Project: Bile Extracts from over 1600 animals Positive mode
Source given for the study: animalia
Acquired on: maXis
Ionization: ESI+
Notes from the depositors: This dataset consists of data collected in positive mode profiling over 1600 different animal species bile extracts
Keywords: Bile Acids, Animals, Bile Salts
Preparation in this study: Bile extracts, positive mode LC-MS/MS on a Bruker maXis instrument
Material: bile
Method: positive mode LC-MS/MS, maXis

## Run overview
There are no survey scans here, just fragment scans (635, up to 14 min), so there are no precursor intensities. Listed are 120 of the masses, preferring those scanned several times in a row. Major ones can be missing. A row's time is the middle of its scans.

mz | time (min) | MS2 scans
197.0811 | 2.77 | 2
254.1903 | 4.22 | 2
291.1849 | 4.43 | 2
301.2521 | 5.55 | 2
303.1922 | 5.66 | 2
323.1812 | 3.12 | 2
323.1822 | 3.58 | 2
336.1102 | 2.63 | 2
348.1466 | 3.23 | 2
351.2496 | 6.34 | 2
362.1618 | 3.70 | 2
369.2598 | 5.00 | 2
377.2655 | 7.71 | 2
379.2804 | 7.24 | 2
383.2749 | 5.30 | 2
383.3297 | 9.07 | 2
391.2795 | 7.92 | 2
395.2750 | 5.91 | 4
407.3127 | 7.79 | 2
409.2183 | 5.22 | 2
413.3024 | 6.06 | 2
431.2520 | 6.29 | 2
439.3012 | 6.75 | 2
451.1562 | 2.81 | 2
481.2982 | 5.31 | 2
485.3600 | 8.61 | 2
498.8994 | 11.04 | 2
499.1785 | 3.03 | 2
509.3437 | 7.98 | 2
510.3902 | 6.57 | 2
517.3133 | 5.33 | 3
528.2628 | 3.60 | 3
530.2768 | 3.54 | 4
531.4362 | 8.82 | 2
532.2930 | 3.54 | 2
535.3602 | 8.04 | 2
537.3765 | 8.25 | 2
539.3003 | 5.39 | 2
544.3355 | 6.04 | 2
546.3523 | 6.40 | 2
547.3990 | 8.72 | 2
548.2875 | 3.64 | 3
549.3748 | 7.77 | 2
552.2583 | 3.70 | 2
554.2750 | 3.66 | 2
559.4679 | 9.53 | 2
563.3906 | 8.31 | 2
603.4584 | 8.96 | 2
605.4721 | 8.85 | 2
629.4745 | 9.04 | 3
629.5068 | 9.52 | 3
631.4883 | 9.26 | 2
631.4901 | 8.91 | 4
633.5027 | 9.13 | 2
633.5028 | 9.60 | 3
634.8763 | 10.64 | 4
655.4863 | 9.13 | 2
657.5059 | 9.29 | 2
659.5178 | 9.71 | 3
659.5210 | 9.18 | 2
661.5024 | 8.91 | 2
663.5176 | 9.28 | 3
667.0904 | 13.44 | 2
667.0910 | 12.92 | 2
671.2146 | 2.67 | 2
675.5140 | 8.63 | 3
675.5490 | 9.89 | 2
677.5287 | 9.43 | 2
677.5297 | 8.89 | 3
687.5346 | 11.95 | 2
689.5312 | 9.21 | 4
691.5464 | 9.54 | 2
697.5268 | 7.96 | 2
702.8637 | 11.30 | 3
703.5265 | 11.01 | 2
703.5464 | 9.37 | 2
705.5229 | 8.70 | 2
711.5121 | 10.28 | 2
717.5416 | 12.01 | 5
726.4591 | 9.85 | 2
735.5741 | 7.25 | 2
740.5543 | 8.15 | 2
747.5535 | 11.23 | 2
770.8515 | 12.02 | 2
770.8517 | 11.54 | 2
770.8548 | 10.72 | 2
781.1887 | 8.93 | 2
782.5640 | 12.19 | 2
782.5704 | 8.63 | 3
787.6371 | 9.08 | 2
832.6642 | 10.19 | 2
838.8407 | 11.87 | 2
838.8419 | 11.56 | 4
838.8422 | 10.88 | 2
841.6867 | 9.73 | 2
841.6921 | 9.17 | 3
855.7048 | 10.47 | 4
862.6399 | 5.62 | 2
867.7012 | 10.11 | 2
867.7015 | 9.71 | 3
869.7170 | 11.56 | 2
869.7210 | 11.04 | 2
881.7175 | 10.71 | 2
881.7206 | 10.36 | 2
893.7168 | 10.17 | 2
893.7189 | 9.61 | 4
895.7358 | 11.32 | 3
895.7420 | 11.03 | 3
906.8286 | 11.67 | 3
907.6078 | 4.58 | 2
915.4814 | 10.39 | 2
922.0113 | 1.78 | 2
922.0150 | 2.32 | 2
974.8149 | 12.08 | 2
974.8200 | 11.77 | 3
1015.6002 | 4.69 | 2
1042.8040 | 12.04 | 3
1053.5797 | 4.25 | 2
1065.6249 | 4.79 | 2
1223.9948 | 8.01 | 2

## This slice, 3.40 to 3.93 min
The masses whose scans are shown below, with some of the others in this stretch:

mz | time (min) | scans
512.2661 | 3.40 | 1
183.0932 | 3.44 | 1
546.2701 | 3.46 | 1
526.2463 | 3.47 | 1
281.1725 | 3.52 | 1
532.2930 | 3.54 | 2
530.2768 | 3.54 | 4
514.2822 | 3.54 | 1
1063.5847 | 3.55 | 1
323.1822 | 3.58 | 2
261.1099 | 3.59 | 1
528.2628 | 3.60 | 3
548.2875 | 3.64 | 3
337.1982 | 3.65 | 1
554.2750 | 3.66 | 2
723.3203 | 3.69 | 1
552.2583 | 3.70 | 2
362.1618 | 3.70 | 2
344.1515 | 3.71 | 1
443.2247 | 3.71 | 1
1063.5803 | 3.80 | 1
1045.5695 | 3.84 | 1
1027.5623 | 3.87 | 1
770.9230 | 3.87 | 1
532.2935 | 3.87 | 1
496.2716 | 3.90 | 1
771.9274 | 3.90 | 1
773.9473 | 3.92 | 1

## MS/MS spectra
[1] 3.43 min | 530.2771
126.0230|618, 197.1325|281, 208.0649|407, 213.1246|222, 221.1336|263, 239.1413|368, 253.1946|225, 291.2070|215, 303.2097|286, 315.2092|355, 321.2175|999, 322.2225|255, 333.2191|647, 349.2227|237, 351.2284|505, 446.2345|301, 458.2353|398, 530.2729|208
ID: Assigned ions: 458.2353 C26H36NO4S+, 333.2191 C24H29O+, 208.0649 C7H14NO4S+. Best ion formula, uncertain: C26H44NO8S+. Class: Steroids and steroid derivatives.

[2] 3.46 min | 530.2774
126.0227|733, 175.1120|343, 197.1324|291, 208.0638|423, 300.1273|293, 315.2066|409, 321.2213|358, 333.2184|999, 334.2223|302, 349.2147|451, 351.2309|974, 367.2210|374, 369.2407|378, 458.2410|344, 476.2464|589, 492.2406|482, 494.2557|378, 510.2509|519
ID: Losses from the precursor: 2 H2O to 494.2557, 3 H2O to 476.2464. Assigned product ions: 476.2464 C26H38NO5S+, 351.2309 C24H31O2+, 333.2184 C24H29O+, 126.0227 C2H8NO3S+. Likely formula C26H43NO8S ([M+H]+, ion C26H44NO8S+). Class: Steroids and steroid derivatives.
Ranked candidates for C26H43NO8S [M+H]+:
  24% CC(C=CC(=O)NCCS(=O)(=O)O)C1CCC2C3C(O)C(O)C4CC(O)CCC4(C)C3CC(O)C12C
  76% none of these

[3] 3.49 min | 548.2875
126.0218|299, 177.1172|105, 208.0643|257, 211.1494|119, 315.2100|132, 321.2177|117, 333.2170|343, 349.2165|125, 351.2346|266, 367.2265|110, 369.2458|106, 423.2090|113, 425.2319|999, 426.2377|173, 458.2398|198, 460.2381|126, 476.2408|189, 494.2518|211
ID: Assigned ions: 425.2319 C23H37O5S+, 126.0218 C2H8NO3S+. Best ion formula, uncertain: C26H46NO9S+. Class: Steroids and steroid derivatives.

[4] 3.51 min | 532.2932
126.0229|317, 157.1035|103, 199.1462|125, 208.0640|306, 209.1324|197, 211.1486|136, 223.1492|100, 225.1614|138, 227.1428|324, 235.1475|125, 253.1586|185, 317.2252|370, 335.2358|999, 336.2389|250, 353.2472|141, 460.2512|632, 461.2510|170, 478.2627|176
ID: Fragment formulas: 460.2512 C26H38NO4S+, 335.2358 C24H31O+, 317.2252 C24H29+, 227.1428 C16H19O+. Likely formula C26H45NO8S ([M+H]+, ion C26H46NO8S+). Class: Steroids and steroid derivatives.
Ranked candidates for C26H45NO8S [M+H]+:
  4% CC(CCC(=O)NCCS(=O)(=O)O)C1CCC2(O)C3C(O)CC4CC(O)CC(O)C4(C)C3CCC12C
  3% CC(CCC(=O)NCCS(=O)(=O)O)C1CCC2C3C(O)C(O)C4CC(O)CCC4(C)C3CC(O)C12C (in silico)
  3% CC(CCC(=O)NCCS(=O)(=O)O)C1CCC2C3C(O)CC4CC(O)CC(O)C4(C)C3CC(O)C12C (in silico)
  90% none of these

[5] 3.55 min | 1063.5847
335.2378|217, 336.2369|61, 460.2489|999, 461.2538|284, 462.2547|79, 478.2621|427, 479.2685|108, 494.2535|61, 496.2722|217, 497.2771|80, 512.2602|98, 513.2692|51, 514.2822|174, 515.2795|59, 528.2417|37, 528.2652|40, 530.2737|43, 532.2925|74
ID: Elutes with scan 4, and together they fit one molecule, C26H45NO8S, as [M+H]+ there and [2M+H]+ here. So this ion is probably C52H91N2O16S2+.

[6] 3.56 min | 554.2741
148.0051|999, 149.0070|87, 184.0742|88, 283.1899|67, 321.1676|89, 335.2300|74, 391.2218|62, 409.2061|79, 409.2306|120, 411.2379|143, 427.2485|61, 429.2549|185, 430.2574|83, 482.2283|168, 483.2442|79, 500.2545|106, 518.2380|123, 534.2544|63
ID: Assigned product ions: 483.2442 C25H39O7S+, 283.1899 C16H27O4+, 148.0051 C4H6NO3S+. Best ion formula, uncertain: C26H45NNaO8S+. Class: Steroids and steroid derivatives.

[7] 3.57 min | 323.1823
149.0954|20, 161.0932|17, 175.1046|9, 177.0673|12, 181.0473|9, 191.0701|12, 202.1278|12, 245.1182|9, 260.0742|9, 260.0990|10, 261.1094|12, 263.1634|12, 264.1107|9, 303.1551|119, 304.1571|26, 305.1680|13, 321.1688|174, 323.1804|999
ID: Fragments: 181.0473 C7H10NaO4+, 161.0932 C9H14NaO+, 149.0954 C10H13O+. Best ion formula, uncertain: C16H28NaO5+.

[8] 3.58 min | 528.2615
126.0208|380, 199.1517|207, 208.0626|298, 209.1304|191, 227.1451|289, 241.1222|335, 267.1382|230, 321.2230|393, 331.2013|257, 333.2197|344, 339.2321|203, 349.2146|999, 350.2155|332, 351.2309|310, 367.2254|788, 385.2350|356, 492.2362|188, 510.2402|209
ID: Best ion formula, uncertain: C26H42NO8S+. A better scan would help confirm this.

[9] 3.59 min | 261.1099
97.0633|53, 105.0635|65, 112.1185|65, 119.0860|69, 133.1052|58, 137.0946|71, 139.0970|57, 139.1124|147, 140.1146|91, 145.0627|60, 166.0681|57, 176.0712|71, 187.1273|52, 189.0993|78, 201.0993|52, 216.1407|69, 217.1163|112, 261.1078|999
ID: Fragment formulas: 145.0627 C8H10NaO+, 139.1124 C9H15O+, 119.0860 C9H11+. Best ion formula, uncertain: C13H18NaO4+.

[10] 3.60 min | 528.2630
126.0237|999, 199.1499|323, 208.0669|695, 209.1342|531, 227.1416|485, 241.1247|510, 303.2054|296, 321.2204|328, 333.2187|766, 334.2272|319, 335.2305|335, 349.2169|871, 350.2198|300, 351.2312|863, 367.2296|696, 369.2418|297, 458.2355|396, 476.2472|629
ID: Best ion formula, uncertain: C26H42NO8S+. Class: Steroids and steroid derivatives. A better scan would help confirm this.

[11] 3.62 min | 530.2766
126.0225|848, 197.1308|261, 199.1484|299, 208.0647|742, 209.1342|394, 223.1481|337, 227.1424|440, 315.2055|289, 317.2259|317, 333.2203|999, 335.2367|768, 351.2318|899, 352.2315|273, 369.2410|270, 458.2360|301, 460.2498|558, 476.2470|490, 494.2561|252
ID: Fragments: 335.2367 C24H31O+, 333.2203 C24H29O+, 126.0225 C2H8NO3S+. Likely formula C26H43NO8S ([M+H]+, ion C26H44NO8S+). Class: Steroids and steroid derivatives.
Ranked candidates for C26H43NO8S [M+H]+:
  10% CC(C=CC(=O)NCCS(=O)(=O)O)C1CCC2C3C(O)C(O)C4CC(O)CCC4(C)C3CC(O)C12C
  90% none of these

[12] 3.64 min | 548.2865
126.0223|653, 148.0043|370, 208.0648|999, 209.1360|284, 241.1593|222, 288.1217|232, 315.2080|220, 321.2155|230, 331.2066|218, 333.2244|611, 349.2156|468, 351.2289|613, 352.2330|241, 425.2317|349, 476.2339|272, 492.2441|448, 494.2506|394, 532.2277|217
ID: Assigned product ions: 425.2317 C23H37O5S+, 351.2289 C24H31O2+, 349.2156 C24H29O2+, 209.1360 C13H21S+, 208.0648 C7H14NO4S+, 126.0223 C2H8NO3S+. Best ion formula, uncertain: C26H46NO9S+. Class: Steroids and steroid derivatives.

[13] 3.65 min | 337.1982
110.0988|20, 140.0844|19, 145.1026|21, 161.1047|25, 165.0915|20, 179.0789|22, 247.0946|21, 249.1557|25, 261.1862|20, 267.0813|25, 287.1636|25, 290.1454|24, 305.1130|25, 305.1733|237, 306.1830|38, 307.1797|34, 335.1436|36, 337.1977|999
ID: Losses from the precursor: CH4O to 305.1733. Formula: undetermined. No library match.

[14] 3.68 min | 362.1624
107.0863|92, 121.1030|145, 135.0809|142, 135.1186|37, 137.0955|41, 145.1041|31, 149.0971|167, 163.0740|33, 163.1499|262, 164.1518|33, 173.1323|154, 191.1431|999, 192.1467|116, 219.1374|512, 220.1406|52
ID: Assigned product ions: 219.1374 C14H19O2+, 191.1431 C13H19O+, 173.1323 C13H17+, 149.0971 C10H13O+. Best ion formula, uncertain: C16H28NO6S+.

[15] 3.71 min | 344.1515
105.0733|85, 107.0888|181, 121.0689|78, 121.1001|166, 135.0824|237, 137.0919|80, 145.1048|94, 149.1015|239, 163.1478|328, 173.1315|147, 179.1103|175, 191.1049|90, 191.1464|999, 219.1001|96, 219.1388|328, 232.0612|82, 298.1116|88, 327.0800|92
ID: Fragment formulas: 219.1388 C14H19O2+, 191.1464 C10H23OS+, 163.1478 C12H19+, 135.0824 C6H15OS+. Best ion formula, uncertain: C16H26NO5S+.

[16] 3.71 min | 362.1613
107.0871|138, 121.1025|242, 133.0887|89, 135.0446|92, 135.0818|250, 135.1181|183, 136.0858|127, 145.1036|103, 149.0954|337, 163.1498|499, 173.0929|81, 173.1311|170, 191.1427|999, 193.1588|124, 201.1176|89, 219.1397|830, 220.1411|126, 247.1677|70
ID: Fragments: 219.1397 C11H23O2S+, 191.1427 C13H19O+, 173.1311 C13H17+, 149.0954 C10H13O+. Best ion formula, uncertain: C16H28NO6S+.

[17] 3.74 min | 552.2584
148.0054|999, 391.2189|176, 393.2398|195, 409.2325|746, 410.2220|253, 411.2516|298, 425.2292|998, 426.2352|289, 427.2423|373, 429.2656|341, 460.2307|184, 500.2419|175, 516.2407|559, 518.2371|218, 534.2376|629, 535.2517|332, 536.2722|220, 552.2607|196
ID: Peaks explained: 427.2423 C24H36NaO5+, 148.0054 C4H6NO3S+. Best ion formula, uncertain: C26H43NNaO8S+. Class: Steroids and steroid derivatives.

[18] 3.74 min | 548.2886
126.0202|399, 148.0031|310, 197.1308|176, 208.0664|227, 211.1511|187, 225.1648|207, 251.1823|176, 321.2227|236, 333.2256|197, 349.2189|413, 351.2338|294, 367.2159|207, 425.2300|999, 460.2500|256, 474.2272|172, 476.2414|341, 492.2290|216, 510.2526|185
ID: Assigned ions: 492.2290 C22H38NO9S+, 367.2159 C17H35O6S+, 225.1648 C17H21+, 211.1511 C13H23S+. Best ion formula, uncertain: C26H46NO9S+. Class: Steroids and steroid derivatives.

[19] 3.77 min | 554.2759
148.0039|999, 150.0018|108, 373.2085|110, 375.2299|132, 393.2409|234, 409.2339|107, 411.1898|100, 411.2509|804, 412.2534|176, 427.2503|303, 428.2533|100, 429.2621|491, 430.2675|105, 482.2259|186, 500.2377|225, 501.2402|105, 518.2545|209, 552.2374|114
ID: Ion formula C26H45NNaO8S+; adduct and structure open. Class: Steroids and steroid derivatives.

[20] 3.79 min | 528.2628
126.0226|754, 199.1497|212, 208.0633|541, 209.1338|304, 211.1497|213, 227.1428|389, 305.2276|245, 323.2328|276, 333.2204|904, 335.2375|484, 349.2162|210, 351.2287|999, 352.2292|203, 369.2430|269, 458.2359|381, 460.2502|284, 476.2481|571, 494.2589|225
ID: Fragment formulas: 351.2287 C24H31O2+, 333.2204 C24H29O+, 227.1428 C16H19O+, 209.1338 C16H17+, 208.0633 C7H14NO4S+, 126.0226 C2H8NO3S+. Best ion formula, uncertain: C26H42NO8S+. Class: Steroids and steroid derivatives.

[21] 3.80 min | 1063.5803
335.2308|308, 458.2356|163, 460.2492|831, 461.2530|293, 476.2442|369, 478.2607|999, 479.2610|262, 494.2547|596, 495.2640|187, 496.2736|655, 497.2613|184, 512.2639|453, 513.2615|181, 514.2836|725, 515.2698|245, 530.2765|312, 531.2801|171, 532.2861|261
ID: Best ion formula, uncertain: C52H91N2O16S2+. Class: Steroids and steroid derivatives. Another ion of the same compound would help confirm this.

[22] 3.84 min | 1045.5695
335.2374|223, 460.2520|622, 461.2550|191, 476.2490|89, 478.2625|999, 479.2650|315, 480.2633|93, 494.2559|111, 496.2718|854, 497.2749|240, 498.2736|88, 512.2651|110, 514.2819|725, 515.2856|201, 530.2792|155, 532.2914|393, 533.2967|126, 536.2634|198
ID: Best ion formula, uncertain: C52H89N2O15S2+. Another ion of the same compound would help confirm this.

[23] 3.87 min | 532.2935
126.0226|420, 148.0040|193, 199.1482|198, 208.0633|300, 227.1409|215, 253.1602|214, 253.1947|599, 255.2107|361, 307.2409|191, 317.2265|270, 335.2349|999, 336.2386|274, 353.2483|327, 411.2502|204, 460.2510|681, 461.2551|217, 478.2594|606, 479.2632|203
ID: Fragments: 478.2594 C26H40NO5S+, 460.2510 C26H38NO4S+, 335.2349 C24H31O+, 255.2107 C19H27+, 253.1947 C19H25+, 126.0226 C2H8NO3S+. Likely formula C26H45NO8S ([M+H]+, ion C26H46NO8S+). Class: Steroids and steroid derivatives.

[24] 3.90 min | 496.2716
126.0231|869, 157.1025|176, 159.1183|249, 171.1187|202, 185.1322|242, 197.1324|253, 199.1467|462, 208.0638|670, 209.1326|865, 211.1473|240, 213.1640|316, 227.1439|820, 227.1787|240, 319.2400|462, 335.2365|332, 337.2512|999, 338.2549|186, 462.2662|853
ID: Elutes with scan 23, and together they fit one molecule, C26H45NO8S, as [M+H]+ there and [M+H-2H2O]+ here. So this ion is probably C26H42NO6S+.
Ranked candidates:
  10% CC(CCC(=O)NCCS(=O)(=O)O)C1CCC2C3=CCC4CC(O)CCC4(C)C3=CC(O)C21C as [M+H]+ (in silico)
  9% CC(CCC(=O)NCCS(=O)(=O)O)C1CCC2C3C(O)CC4CC(=O)CCC4(C)C3CC(O)C12C as [M+H-H2O]+
  81% none of these

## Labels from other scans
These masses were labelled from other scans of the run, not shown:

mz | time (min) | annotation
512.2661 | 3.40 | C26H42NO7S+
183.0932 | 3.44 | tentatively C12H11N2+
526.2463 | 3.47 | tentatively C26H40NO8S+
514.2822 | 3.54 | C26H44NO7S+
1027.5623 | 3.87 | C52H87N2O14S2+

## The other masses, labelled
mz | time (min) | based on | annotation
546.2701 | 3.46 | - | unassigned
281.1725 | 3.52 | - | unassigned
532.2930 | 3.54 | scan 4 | probably C26H45NO8S [M+H]+
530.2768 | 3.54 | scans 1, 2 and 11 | probably C26H43NO8S [M+H]+
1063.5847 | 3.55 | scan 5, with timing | probably [2M+H]+ of the molecule that gives 532.2930 (C26H45NO8S)
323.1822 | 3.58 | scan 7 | tentatively C16H28NaO5+
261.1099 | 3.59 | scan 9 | tentatively C13H18NaO4+
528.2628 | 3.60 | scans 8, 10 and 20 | tentatively C26H42NO8S+
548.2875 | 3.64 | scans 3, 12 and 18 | tentatively C26H46NO9S+
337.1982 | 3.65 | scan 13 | unassigned
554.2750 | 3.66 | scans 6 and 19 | tentatively C26H45NNaO8S+
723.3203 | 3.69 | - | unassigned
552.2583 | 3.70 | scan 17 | tentatively C26H43NNaO8S+
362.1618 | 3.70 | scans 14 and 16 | tentatively C16H28NO6S+
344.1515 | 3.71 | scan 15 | tentatively C16H26NO5S+
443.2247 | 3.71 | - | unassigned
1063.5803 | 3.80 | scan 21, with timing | probably [2M+H]+ of the molecule that gives 532.2935 (C26H45NO8S)
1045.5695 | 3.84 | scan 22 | tentatively C52H89N2O15S2+
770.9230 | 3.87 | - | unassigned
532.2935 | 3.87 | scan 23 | probably C26H45NO8S [M+H]+
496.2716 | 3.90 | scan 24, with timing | probably [M+H-2H2O]+ of the molecule that gives 532.2935 (C26H45NO8S)
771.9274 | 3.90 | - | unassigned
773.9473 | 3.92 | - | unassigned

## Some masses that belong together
- At 3.54 min, 2 masses probably come from one molecule, C26H45NO8S: 532.2930 [M+H]+ and 1063.5847 [2M+H]+.
- At 3.87 min, 3 masses probably come from one molecule, C26H45NO8S: 532.2935 [M+H]+, 496.2716 [M+H-2H2O]+ and 1063.5803 [2M+H]+.